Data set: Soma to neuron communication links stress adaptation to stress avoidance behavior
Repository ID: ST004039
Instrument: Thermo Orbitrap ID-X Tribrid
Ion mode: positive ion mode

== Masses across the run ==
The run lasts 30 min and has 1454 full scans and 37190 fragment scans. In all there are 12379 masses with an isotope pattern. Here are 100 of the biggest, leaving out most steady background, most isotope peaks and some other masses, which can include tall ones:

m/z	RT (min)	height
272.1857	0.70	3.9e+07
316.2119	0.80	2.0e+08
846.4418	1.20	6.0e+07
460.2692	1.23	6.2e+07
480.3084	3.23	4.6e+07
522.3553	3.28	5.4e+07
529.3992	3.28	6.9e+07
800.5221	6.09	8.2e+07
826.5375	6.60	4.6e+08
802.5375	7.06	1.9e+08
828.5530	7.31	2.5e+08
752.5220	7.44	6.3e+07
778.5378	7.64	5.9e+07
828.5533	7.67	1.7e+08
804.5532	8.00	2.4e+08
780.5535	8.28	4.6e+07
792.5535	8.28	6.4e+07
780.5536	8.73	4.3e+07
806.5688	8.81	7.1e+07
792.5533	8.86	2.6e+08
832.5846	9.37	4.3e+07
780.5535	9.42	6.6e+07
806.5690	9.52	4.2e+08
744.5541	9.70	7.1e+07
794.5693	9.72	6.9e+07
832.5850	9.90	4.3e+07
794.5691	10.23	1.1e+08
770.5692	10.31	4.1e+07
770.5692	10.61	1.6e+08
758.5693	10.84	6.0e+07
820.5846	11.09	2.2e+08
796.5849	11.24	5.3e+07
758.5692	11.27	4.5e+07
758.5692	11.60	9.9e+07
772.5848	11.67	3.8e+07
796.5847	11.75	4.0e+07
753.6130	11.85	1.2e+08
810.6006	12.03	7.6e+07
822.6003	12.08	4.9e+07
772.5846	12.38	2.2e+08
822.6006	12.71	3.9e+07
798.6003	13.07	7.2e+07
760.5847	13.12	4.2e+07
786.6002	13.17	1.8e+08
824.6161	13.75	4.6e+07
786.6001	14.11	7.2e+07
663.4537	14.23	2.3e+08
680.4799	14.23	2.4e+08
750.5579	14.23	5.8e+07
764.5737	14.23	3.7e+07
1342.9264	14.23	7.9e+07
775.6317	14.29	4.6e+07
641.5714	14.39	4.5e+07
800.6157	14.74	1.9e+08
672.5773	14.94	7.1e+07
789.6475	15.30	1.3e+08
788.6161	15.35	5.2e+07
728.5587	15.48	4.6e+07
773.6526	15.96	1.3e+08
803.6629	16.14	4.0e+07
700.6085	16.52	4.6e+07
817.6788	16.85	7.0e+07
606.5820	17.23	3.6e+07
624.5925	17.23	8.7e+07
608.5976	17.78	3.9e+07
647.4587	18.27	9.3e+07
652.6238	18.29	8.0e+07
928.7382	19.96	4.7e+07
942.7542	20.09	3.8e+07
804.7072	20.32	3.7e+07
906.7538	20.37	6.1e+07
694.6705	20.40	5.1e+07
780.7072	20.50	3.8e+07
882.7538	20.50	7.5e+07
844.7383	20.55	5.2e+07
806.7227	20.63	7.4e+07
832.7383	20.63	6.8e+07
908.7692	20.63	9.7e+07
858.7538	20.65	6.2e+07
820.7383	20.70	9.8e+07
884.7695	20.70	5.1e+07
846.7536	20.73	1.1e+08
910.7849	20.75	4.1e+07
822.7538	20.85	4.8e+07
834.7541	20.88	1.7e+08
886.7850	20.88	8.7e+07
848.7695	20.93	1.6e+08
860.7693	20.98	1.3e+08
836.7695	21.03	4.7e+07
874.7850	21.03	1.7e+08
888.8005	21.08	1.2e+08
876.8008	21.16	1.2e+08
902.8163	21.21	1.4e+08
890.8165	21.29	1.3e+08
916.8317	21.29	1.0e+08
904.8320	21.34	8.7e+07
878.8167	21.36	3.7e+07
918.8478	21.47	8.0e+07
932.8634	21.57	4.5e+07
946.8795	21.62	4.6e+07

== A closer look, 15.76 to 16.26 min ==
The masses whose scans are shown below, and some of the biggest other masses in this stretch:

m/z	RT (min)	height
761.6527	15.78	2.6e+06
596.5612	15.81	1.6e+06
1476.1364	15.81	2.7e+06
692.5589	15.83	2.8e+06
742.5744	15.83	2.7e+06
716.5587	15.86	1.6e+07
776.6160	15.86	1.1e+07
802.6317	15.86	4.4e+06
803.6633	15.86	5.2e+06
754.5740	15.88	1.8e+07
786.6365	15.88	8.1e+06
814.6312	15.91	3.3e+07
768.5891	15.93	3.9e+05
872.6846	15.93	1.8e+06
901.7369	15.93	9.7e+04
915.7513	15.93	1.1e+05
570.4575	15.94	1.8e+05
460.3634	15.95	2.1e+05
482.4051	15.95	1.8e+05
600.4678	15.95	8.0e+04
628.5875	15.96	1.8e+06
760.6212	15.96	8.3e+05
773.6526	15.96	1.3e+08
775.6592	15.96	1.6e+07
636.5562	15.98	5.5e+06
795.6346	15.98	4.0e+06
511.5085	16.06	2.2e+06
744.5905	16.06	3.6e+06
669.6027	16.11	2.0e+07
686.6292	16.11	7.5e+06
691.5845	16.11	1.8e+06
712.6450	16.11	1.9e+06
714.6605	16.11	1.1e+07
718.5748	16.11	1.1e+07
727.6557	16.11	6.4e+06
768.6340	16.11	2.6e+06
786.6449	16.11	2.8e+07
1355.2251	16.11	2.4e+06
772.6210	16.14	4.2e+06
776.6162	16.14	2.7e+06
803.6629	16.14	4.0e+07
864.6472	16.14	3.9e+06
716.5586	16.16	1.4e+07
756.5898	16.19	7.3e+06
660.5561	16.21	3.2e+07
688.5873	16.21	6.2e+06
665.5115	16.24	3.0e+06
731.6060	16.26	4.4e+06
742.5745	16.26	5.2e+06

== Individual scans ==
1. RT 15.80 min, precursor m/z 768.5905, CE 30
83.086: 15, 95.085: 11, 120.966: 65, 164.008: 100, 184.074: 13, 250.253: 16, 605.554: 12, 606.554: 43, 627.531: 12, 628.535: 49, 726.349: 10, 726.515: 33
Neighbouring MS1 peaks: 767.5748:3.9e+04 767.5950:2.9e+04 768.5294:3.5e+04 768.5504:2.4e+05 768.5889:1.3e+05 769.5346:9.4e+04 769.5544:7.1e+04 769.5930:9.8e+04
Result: Ion formula C44H83NO7P+; adduct and structure open. A better scan would help confirm this. The spectrum may be mixed.

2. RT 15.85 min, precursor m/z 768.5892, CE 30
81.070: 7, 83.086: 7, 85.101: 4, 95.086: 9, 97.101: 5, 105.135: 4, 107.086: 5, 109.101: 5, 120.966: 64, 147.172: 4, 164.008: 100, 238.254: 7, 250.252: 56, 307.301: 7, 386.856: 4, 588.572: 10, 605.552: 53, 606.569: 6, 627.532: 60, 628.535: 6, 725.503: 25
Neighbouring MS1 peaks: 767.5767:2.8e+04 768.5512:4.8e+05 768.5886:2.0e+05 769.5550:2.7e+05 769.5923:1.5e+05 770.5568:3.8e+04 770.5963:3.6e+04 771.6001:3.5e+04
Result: Ion formula C44H83NO7P+; adduct and structure open. A better scan would help confirm this. The spectrum may be mixed.

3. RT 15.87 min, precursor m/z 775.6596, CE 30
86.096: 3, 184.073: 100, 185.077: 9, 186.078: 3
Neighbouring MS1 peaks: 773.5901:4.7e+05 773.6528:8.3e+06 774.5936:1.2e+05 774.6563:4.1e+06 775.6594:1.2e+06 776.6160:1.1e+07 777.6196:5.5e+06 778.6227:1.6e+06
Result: Likely the lipid SM 39:1;O2 (C44H89N2O6P, [M+H]+). The selected precursor is its M+2 isotope peak. Confidence 0.72.

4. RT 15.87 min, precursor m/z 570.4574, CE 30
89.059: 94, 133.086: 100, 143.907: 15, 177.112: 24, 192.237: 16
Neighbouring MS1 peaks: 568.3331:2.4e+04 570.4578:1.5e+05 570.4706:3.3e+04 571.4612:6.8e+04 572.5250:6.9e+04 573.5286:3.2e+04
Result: Ion formula probably C29H64NO9+. Confidence 0.72.
Assigned peaks: 89.059 C4H9O2+; 133.086 C6H13O3+; 177.112 C8H17O4+

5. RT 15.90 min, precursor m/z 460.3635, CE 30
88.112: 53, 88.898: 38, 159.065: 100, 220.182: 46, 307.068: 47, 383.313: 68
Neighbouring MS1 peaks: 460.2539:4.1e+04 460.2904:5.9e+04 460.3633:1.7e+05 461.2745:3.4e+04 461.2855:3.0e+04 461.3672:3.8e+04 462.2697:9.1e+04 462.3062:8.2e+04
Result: Ion formula C25H50NO6+; adduct and structure open. Confidence 0.96.
Assigned peaks: 159.065 C7H11O4+; 220.182 C15H24O+•

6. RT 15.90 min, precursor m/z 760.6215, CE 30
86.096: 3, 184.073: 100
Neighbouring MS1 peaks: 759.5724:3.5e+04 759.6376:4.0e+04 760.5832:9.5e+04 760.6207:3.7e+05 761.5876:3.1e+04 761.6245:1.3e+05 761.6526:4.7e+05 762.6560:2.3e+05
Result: Lipid PC O-35:1 (C43H86NO7P, [M+H]+); chains and positions are not fixed. Confidence 0.93.
Assigned peaks: 184.073 C5H15NO4P+

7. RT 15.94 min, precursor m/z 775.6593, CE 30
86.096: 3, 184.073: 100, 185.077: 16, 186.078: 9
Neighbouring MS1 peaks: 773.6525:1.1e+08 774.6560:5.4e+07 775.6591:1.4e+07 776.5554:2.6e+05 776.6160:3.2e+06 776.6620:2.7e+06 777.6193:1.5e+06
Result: Likely the lipid SM 39:1;O2 (C44H89N2O6P, [M+H]+). The selected precursor is its M+2 isotope peak. Confidence 0.72.

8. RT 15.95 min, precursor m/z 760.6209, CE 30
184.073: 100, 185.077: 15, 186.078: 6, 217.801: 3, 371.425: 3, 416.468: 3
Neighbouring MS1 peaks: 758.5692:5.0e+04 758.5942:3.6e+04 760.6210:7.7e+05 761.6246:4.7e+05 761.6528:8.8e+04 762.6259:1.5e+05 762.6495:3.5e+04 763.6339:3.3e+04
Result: [M+H]+ of PC O-35:1, C43H86NO7P (rule-based lipid annotation).
Assigned peaks: 184.073 C5H15NO4P+

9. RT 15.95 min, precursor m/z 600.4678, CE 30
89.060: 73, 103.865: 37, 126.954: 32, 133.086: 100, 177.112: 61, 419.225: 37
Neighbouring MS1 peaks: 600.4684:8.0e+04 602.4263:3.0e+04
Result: [M+NH4]+ of C30H62O10; probably Polidocanol, CCCCCCCCCCCCOCCOCCOCCOCCOCCOCCOCCOCCOCCO or a near isomer. Confidence 0.78.
Assigned peaks: 89.060 C4H9O2+; 133.086 C6H13O3+; 177.112 C8H17O4+

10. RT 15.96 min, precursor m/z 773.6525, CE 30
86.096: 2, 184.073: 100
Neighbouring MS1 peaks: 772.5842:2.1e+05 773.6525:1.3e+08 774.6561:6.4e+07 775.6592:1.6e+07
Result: Lipid SM 39:1;O2 (C44H89N2O6P, [M+H]+); chains and positions are not fixed. Confidence 0.97.
Assigned peaks: 184.073 C5H15NO4P+

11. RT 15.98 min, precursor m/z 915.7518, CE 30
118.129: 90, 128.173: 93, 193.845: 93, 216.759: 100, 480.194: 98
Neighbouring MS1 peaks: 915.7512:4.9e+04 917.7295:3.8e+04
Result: Ion formula probably C52H104N2O8P+. A better scan would help confirm this. Much of the strong signal is not assigned to this ion.

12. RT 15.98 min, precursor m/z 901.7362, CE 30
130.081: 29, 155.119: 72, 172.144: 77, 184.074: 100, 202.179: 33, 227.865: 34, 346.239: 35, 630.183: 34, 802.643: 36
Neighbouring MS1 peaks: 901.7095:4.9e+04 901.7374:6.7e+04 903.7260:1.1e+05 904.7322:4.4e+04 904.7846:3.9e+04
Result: Ion formula probably C51H102N2O8P+.

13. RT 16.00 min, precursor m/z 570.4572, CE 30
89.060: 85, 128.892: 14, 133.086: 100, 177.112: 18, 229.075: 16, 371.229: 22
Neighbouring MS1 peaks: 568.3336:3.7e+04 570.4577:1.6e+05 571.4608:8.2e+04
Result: Ion C29H64NO9+, likely [M+NH4]+ of C29H60O9; structure open. Confidence 0.94.
Candidates for C29H60O9 [M+NH4]+, with the chance of each: 0.26 CCCCCCCCCCCC(C)OCCOCCOCCOCCOCCOCCOCCOCCO; 0.14 CCCCCCCCCCCCCOCCOCCOCCOCCOCCOCCOCCOCCO; 0.04 CCCCCCCCCCC(CC)OCCOCCOCCOCCOCCOCCOCCOCCO (in silico); 0.03 CCCCCCC(CCCCCC)OCCOCCOCCOCCOCCOCCOCCOCCO (in silico); 0.53 something else
Assigned peaks: 89.060 C4H9O2+; 133.086 C6H13O3+; 177.112 C8H17O4+

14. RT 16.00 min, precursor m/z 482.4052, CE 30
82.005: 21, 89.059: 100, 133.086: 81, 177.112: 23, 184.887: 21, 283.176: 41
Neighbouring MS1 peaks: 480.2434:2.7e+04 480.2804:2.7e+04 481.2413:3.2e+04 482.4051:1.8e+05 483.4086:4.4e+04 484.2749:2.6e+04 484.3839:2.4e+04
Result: Ion C25H56NO7+, likely [M+NH4]+ of C25H52O7; structure open. Confidence 0.92.
Candidates for C25H52O7 [M+NH4]+, with the chance of each: 0.28 CCCCCCCCCCCCCOCCOCCOCCOCCOCCOCCO; 0.06 CCCCCCCCCCCC(C)OCCOCCOCCOCCOCCOCCO (in silico); 0.66 something else
Assigned peaks: 82.005 C4H2O2+•; 283.176 C12H27O7+

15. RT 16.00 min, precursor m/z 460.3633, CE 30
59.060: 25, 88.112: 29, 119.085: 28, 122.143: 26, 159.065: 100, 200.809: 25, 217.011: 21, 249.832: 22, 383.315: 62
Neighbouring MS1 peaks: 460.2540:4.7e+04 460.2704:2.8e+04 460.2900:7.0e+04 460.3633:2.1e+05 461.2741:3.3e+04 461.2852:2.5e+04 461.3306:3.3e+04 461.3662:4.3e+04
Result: Ion formula C25H50NO6+; adduct and structure open. Confidence 0.97. Class: Glycerolipids.
Assigned peaks: 119.085 C9H11+; 159.065 C7H11O4+; 383.315 C23H43O4+ (C2H7NO2 lost)

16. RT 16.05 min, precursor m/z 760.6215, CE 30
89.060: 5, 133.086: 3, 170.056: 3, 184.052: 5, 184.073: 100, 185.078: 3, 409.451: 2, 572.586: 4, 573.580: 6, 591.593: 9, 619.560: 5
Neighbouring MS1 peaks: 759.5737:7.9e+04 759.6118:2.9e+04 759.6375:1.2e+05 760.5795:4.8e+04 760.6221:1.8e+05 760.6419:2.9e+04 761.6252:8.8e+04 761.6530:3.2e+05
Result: [M+H]+ of PC O-35:1, C43H86NO7P (rule-based lipid annotation).
Assigned peaks: 184.073 C5H15NO4P+

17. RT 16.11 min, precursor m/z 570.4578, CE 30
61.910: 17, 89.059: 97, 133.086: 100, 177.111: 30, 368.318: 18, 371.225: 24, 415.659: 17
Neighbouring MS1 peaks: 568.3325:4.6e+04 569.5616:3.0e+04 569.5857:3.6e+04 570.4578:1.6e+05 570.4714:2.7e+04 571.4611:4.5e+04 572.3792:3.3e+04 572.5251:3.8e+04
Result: Ion C29H64NO9+, likely [M+NH4]+ of C29H60O9; structure open. Confidence 0.93.
Candidates for C29H60O9 [M+NH4]+, with the chance of each: 0.26 CCCCCCCCCCCC(C)OCCOCCOCCOCCOCCOCCOCCOCCO; 0.14 CCCCCCCCCCCCCOCCOCCOCCOCCOCCOCCOCCOCCO; 0.04 CCCCCCCCCCC(CC)OCCOCCOCCOCCOCCOCCOCCOCCO (in silico); 0.03 CCCCCCC(CCCCCC)OCCOCCOCCOCCOCCOCCOCCOCCO (in silico); 0.53 something else
Assigned peaks: 89.059 C4H9O2+; 133.086 C6H13O3+; 177.111 C8H17O4+

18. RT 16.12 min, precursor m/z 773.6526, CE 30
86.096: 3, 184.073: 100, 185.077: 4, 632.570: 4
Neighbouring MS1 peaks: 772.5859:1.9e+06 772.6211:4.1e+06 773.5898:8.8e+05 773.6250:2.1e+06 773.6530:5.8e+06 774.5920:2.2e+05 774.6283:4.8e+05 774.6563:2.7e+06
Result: Lipid: SM 39:1;O2 (C44H89N2O6P, [M+H]+). Sum composition; the individual chains are not resolved.
Assigned peaks: 184.073 C5H15NO4P+

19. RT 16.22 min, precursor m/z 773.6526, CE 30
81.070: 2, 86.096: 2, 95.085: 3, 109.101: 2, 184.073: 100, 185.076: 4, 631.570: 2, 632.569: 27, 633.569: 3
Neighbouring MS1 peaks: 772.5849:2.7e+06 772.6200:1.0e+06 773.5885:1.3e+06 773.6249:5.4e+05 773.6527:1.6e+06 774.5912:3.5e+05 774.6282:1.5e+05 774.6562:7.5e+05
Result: Lipid SM 39:1;O2 (C44H89N2O6P, [M+H]+); chains and positions are not fixed. Confidence 0.94.
Assigned peaks: 184.073 C5H15NO4P+

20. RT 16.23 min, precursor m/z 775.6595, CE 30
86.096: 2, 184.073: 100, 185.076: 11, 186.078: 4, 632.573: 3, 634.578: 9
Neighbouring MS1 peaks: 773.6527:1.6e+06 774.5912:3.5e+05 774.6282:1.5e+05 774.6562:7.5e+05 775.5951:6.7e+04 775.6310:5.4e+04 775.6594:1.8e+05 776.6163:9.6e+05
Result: Likely the lipid SM 39:1;O2 (C44H89N2O6P, [M+H]+). The selected precursor is its M+2 isotope peak. Confidence 0.75.

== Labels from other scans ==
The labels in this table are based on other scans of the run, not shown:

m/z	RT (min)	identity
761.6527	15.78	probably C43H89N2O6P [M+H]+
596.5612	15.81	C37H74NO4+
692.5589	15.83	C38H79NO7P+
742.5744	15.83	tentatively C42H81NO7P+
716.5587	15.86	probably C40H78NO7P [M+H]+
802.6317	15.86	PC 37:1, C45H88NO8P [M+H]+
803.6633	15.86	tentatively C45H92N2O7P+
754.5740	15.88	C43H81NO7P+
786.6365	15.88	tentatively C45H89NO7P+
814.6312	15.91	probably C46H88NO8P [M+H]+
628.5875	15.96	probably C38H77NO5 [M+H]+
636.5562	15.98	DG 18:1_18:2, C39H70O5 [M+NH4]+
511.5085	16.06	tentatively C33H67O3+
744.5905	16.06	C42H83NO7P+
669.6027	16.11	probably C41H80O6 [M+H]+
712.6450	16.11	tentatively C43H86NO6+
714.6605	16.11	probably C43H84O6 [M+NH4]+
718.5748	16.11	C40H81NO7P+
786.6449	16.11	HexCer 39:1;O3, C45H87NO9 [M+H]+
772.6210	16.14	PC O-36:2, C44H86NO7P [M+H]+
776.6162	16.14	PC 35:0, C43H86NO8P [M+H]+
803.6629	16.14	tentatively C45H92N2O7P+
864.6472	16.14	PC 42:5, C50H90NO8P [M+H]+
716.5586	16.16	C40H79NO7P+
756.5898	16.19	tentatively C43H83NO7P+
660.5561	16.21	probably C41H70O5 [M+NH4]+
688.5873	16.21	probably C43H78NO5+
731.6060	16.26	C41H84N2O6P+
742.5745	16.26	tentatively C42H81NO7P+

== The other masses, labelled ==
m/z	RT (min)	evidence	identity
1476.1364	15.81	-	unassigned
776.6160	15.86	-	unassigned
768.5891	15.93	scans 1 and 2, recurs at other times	probably C44H83NO7P+ (the spectrum may be mixed) (perhaps background, or a peak's tail)
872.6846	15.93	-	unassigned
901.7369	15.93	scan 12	tentatively C51H102N2O8P+
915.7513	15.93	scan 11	tentatively C52H104N2O8P+ (the spectrum may be mixed)
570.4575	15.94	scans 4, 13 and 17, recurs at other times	probably C29H60O9 [M+NH4]+ (perhaps background, or a peak's tail)
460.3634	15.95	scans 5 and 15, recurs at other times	C25H50NO6+ (perhaps background, or a peak's tail)
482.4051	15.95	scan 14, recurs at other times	probably C25H52O7 [M+NH4]+ (perhaps background, or a peak's tail)
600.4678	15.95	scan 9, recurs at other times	likely Polidocanol or an isomer, C30H62O10 [M+NH4]+, usually a lab contaminant (perhaps background, or a peak's tail)
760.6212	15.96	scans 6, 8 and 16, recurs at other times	PC O-35:1, C43H86NO7P [M+H]+ (perhaps background, or a peak's tail)
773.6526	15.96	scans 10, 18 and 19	SM 39:1;O2, C44H89N2O6P [M+H]+
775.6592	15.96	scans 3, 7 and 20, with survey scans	probably an isotope peak of 773.6526
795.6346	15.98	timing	probably [M+Na]+ of the molecule that gives 773.6526 (SM 39:1;O2)
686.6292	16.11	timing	probably [M+NH4]+ of the molecule that gives 669.6027 (C41H80O6)
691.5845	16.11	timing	probably [M+Na]+ of the molecule that gives 669.6027 (C41H80O6)
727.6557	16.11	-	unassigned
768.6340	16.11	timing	probably [M+H-H2O]+ of the molecule that gives 786.6449 (HexCer 39:1;O3)
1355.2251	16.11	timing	probably [2M+NH4]+ of the molecule that gives 669.6027 (C41H80O6)
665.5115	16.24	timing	probably [M+Na]+ of the molecule that gives 660.5561 (C41H70O5)

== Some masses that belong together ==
- At 15.96 min, 2 masses probably come from one molecule, SM 39:1;O2 (C44H89N2O6P): 773.6526 [M+H]+ and 795.6346 [M+Na]+.
- At 16.11 min, 2 masses probably come from one molecule, HexCer 39:1;O3 (C45H87NO9): 786.6449 [M+H]+ and 768.6340 [M+H-H2O]+.
- At 16.11 min, 4 masses probably come from one molecule, C41H80O6: 669.6027 [M+H]+, 691.5845 [M+Na]+, 686.6292 [M+NH4]+ and 1355.2251 [2M+NH4]+.
- At 16.21 min, 2 masses probably come from one molecule, C41H70O5: 660.5561 [M+NH4]+ and 665.5115 [M+Na]+.